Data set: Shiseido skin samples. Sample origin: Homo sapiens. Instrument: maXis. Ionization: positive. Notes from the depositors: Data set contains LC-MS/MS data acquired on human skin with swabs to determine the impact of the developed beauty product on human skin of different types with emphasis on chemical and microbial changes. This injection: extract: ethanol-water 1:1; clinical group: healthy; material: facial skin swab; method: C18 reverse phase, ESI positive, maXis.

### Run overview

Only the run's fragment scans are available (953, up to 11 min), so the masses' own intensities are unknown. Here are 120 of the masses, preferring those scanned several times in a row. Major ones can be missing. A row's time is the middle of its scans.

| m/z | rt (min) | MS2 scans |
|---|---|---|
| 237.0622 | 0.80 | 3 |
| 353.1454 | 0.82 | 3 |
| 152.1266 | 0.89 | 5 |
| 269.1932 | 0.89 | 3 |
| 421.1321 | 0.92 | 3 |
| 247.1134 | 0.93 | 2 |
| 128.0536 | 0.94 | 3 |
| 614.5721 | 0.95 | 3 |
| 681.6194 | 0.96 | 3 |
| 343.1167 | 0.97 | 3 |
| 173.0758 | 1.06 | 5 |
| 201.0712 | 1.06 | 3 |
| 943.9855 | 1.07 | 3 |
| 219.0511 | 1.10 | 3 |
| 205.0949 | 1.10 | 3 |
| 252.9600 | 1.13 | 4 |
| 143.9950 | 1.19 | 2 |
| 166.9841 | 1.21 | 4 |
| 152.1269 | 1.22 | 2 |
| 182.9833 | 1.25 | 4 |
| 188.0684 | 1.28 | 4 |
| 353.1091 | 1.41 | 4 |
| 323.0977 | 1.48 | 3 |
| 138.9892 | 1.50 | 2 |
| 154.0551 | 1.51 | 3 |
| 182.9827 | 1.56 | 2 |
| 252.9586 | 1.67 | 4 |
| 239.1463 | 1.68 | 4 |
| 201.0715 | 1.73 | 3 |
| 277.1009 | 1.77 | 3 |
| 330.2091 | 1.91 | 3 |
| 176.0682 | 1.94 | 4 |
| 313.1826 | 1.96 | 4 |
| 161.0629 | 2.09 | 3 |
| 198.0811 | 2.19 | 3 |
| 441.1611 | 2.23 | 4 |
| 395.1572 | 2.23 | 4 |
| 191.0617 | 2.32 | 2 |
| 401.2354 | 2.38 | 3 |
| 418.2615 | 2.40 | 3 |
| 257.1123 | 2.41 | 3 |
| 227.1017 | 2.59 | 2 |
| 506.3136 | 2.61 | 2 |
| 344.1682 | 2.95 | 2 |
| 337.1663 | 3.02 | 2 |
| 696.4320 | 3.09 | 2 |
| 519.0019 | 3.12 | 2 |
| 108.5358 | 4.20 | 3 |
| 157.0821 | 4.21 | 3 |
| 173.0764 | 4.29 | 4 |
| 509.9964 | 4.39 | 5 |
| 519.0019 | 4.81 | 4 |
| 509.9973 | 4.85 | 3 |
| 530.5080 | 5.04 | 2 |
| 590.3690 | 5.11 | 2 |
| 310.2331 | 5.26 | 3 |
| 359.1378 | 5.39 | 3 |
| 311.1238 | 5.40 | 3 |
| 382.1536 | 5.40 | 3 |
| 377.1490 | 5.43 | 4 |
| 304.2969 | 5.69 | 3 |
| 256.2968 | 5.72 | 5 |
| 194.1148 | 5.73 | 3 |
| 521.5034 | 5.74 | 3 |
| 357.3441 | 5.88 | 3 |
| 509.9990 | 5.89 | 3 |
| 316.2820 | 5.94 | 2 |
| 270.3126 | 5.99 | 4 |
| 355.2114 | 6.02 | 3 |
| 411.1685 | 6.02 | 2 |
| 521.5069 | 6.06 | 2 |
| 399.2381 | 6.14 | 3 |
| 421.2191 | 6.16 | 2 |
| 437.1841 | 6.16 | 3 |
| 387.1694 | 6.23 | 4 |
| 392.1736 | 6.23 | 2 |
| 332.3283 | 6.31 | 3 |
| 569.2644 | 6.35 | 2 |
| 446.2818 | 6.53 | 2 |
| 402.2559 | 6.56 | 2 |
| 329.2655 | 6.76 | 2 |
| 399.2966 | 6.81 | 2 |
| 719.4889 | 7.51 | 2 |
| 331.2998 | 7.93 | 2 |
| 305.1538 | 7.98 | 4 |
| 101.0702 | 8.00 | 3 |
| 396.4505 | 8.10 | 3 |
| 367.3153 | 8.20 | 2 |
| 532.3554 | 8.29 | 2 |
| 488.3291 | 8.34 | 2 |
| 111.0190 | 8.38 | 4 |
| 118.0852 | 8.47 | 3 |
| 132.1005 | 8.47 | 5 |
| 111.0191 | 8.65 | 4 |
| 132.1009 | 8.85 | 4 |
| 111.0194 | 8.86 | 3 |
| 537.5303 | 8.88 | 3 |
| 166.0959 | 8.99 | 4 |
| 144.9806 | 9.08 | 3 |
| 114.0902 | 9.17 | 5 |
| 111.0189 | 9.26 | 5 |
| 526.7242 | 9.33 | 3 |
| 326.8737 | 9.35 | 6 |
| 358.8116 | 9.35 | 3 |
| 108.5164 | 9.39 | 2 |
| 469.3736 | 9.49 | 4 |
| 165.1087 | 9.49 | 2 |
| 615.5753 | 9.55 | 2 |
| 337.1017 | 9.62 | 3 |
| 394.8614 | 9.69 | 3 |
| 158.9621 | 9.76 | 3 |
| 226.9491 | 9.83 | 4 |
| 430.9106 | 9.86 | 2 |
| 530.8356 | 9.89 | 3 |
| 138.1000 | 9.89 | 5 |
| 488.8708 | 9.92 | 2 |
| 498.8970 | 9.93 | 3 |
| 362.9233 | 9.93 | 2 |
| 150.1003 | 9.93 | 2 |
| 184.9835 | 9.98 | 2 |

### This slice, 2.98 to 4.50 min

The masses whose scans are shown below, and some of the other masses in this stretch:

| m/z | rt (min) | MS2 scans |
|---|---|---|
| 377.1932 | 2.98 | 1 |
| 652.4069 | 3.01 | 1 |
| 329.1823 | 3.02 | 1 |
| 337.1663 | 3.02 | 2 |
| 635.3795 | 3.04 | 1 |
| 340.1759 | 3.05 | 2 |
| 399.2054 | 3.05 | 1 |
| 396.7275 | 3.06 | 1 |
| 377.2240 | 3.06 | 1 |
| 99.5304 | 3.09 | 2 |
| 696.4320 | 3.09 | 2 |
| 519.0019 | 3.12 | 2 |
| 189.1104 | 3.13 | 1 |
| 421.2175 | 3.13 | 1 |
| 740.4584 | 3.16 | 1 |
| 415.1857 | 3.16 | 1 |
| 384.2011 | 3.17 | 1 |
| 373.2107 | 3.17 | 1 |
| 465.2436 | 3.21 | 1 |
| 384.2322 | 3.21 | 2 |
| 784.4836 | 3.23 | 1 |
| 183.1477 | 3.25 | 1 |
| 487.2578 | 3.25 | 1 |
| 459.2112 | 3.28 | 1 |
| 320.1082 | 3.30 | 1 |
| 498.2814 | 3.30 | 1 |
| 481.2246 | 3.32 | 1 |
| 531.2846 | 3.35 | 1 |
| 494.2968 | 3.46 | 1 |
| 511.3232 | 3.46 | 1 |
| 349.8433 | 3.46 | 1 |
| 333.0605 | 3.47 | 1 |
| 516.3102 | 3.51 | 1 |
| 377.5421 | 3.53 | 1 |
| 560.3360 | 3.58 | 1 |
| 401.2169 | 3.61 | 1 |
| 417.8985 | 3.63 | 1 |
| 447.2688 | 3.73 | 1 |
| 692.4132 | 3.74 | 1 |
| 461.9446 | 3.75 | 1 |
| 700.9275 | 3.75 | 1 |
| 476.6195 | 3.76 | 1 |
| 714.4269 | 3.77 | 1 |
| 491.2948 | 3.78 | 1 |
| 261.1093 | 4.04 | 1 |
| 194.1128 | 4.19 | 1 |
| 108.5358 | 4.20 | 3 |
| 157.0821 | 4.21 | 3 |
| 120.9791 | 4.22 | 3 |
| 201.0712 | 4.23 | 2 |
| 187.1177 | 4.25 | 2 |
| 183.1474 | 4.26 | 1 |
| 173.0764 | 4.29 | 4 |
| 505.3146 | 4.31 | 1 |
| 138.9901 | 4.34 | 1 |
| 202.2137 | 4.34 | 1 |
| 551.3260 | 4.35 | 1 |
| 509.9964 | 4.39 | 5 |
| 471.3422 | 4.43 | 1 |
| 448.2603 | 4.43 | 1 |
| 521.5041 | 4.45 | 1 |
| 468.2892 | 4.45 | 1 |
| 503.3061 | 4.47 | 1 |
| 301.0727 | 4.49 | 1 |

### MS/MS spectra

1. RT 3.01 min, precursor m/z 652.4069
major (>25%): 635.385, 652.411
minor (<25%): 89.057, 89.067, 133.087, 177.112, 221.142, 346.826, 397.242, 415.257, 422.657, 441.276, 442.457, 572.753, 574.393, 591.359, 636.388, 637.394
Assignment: Composition C28H62NO15+; not identified further. (p = 0.98)

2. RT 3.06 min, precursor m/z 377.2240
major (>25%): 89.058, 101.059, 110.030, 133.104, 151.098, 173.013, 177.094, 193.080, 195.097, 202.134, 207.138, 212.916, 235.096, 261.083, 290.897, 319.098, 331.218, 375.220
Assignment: Precursor loses CH2O2 to 331.218. Small ions: 89.058 C4H9O2+. Possible markers: 89.058 (polyethylene glycol unit).

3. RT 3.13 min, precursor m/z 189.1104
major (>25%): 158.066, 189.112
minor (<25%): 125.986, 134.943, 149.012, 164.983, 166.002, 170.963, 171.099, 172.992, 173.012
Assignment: Precursor loses H2O to 171.099. Tentative composition C9H17O4+. This scan alone may not settle the call. Some main peaks are unassigned, so the spectrum may be mixed.

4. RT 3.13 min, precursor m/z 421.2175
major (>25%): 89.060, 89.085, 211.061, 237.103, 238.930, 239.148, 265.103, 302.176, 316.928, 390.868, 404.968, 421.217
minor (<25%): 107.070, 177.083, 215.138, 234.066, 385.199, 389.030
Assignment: Precursor loses 2 H2O to 385.199. Small ions: 107.070 C4H11O3+, 89.060 C4H9O2+. Possible markers: 89.060 (polyethylene glycol unit).

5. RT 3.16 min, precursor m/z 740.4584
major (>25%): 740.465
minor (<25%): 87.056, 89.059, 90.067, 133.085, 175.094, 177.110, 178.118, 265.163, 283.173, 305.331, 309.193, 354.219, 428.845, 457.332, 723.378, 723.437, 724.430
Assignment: Precursor loses NH3 to 723.437. Fragments: 723.437 C32H67O17+, 133.085 C6H13O3+. Tentative composition C32H70NO17+. (p = 0.74)

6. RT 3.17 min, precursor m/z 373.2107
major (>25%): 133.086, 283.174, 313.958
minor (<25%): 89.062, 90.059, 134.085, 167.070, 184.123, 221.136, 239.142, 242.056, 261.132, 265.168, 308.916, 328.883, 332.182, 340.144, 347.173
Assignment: Tentative composition C15H33O10+. This scan alone may not settle the call. (p = 0.74)

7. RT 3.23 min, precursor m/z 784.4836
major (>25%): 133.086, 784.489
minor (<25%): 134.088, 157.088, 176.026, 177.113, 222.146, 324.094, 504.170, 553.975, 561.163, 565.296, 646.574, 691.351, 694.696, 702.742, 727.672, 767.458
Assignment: Precursor loses NH3 to 767.458. Tentative composition C34H74NO18+. This scan alone may not settle the call.

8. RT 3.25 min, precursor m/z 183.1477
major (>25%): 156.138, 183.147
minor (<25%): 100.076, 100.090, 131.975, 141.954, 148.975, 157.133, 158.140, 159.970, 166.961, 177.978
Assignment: C10H19N2O+; most likely C10H18N2O as [M+H]+. No structure assigned. This scan alone may not settle the call. (p = 0.88)

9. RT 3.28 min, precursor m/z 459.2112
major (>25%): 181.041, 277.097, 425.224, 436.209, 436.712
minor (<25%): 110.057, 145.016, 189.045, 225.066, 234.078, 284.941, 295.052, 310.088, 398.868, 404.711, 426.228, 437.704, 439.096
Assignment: Precursor loses H2S to 425.224.

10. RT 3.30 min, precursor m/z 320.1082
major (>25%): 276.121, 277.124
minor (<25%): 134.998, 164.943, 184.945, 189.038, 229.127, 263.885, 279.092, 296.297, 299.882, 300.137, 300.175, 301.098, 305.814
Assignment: Precursor loses CO2 to 276.121. Tentative composition C14H19NNaO6+. This scan alone may not settle the call. Some main peaks are unassigned, so the spectrum may be mixed.

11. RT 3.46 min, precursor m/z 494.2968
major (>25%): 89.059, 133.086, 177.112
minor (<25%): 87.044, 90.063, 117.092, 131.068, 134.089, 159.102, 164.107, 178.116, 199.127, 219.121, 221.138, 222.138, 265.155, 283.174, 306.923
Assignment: Small ions: 89.059 C4H9O2+, 87.044 C4H7O2+. Possible markers: 89.059 (polyethylene glycol unit).

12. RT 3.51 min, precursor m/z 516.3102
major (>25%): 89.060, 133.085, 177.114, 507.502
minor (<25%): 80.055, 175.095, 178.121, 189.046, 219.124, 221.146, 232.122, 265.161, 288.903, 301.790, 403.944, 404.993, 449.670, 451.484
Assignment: Small ions: 89.060 C4H9O2+. Possible markers: 89.060 (polyethylene glycol unit). Tentative formulas, best first: C26H47NO7P+ 0.11.

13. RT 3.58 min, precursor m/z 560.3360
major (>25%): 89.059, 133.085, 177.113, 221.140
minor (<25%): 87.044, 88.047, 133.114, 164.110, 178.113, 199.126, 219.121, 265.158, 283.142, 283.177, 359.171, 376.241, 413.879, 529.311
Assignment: Small ions: 89.059 C4H9O2+, 87.044 C4H7O2+. Possible markers: 89.059 (polyethylene glycol unit).

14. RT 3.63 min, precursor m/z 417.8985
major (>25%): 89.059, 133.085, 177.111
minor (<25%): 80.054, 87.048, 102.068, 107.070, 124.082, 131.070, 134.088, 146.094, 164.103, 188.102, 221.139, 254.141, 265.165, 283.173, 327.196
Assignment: Small ions: 107.070 C4H11O3+, 89.059 C4H9O2+. Possible markers: 89.059 (polyethylene glycol unit).

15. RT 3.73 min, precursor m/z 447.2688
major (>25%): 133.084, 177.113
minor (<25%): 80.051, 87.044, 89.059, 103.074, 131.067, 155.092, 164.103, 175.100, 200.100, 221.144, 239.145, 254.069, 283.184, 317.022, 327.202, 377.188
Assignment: Small ions: 89.059 C4H9O2+, 87.044 C4H7O2+, 80.051 C5H6N+. Possible markers: 89.059 (polyethylene glycol unit).

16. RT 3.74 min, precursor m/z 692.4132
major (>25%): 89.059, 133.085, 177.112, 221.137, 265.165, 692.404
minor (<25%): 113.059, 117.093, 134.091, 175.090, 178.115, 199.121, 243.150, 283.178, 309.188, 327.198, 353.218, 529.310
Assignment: Small ions: 117.093 C6H13O2+, 89.059 C4H9O2+. Possible markers: 89.059 (polyethylene glycol unit).

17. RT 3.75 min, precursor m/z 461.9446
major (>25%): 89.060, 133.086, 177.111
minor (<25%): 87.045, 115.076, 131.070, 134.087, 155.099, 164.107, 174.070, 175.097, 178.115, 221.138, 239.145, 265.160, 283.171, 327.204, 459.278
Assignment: Small ions: 89.060 C4H9O2+, 87.045 C4H7O2+. Possible markers: 89.060 (polyethylene glycol unit).

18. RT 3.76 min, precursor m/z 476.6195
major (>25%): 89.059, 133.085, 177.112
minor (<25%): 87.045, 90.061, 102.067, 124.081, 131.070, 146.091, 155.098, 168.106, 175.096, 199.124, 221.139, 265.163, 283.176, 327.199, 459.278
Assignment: Small ions: 146.091 C5H12N3O2+, 89.059 C4H9O2+, 87.045 C4H7O2+. Possible markers: 89.059 (polyethylene glycol unit).

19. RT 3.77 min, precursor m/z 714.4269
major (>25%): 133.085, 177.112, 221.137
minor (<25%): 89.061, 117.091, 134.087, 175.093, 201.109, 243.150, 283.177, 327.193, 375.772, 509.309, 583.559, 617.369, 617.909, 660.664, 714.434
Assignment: Small ions: 89.061 C4H9O2+.

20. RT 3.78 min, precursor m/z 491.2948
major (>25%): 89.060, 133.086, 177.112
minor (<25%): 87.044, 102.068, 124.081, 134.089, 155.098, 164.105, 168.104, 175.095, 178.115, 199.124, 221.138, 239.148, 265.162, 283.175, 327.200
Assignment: Small ions: 89.060 C4H9O2+, 87.044 C4H7O2+. Possible markers: 89.060 (polyethylene glycol unit).

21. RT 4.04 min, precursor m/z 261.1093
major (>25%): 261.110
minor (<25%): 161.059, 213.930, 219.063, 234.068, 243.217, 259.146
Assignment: Precursor loses C3H6 to 219.063. Tentative composition C13H18NaO4+. This scan alone may not settle the call.

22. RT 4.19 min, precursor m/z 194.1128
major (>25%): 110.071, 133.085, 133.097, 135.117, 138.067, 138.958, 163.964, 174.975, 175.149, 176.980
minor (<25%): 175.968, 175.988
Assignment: Reads as inorganic or metal-containing ion. This scan alone may not settle the call. (p = 0.78)

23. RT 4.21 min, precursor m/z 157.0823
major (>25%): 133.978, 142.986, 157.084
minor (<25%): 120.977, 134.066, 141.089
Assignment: Tentative composition C6H14NaO3+. This scan alone may not settle the call.

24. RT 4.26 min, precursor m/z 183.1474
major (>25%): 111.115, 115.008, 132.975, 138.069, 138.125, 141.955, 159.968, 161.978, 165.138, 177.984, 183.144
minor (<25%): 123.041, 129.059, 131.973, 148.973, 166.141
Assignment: Precursor loses H2O to 165.138, CH3NO to 138.125. Tentative composition C10H19N2O+. This scan alone may not settle the call. Some main peaks are unassigned, so the spectrum may be mixed.

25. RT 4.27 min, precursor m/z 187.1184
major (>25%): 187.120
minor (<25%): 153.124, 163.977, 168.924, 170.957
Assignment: Composition C10H16N2Na+; not identified further. Another ion of the same compound would help confirm this.

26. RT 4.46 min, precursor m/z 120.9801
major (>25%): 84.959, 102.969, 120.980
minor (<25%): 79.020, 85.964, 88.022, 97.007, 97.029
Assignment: Reads as inorganic or metal-containing ion. This scan alone may not settle the call. (p = 0.74)

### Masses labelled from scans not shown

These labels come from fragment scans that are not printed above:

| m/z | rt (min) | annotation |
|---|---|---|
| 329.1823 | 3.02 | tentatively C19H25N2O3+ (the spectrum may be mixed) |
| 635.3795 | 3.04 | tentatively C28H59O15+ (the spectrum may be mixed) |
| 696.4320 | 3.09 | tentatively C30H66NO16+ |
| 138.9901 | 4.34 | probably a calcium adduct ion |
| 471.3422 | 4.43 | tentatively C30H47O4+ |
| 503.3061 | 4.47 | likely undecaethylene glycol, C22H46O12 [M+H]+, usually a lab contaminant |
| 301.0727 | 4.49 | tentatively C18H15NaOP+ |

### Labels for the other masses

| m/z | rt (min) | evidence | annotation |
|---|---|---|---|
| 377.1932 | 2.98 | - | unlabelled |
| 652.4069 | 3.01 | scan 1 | C28H62NO15+ |
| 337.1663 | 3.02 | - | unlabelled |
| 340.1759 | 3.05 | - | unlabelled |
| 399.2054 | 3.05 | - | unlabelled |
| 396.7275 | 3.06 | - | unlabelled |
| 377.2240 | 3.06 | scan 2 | unlabelled |
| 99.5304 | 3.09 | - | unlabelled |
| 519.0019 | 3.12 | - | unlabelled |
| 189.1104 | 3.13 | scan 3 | tentatively C9H17O4+ (the spectrum may be mixed) |
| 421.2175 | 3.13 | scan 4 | unlabelled |
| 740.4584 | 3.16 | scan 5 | tentatively C32H70NO17+ |
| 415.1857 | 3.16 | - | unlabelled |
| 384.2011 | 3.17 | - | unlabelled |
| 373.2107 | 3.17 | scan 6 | tentatively C15H33O10+ |
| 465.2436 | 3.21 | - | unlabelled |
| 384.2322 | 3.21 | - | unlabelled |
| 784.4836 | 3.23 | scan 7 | tentatively C34H74NO18+ |
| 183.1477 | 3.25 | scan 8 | probably C10H18N2O [M+H]+ |
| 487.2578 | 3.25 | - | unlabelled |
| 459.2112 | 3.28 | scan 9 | unlabelled |
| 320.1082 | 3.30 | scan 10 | tentatively C14H19NNaO6+ (the spectrum may be mixed) |
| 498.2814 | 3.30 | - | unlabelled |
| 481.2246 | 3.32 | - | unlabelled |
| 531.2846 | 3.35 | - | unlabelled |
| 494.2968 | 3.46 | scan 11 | unlabelled |
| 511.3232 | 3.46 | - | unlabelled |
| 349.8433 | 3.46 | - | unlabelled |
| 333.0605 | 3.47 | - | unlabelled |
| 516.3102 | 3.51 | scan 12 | unlabelled |
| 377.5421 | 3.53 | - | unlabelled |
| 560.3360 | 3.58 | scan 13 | unlabelled |
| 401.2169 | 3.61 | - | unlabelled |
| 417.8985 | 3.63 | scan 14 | unlabelled |
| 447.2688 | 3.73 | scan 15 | unlabelled |
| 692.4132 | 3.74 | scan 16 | unlabelled |
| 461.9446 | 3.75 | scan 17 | unlabelled |
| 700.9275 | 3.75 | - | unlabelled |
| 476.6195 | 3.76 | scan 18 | unlabelled |
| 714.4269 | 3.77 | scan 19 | unlabelled |
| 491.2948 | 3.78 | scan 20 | unlabelled |
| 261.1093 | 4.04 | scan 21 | tentatively C13H18NaO4+ |
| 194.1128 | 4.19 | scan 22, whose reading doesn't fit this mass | unlabelled |
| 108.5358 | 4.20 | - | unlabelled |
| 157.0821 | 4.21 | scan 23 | tentatively C6H14NaO3+ |
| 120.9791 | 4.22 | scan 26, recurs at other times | probably an inorganic or metal-containing ion (perhaps background, or a peak's tail) |
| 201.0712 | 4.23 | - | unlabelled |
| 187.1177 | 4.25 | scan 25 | probably C10H16N2Na+ |
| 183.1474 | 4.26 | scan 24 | tentatively C10H19N2O+ (the spectrum may be mixed) |
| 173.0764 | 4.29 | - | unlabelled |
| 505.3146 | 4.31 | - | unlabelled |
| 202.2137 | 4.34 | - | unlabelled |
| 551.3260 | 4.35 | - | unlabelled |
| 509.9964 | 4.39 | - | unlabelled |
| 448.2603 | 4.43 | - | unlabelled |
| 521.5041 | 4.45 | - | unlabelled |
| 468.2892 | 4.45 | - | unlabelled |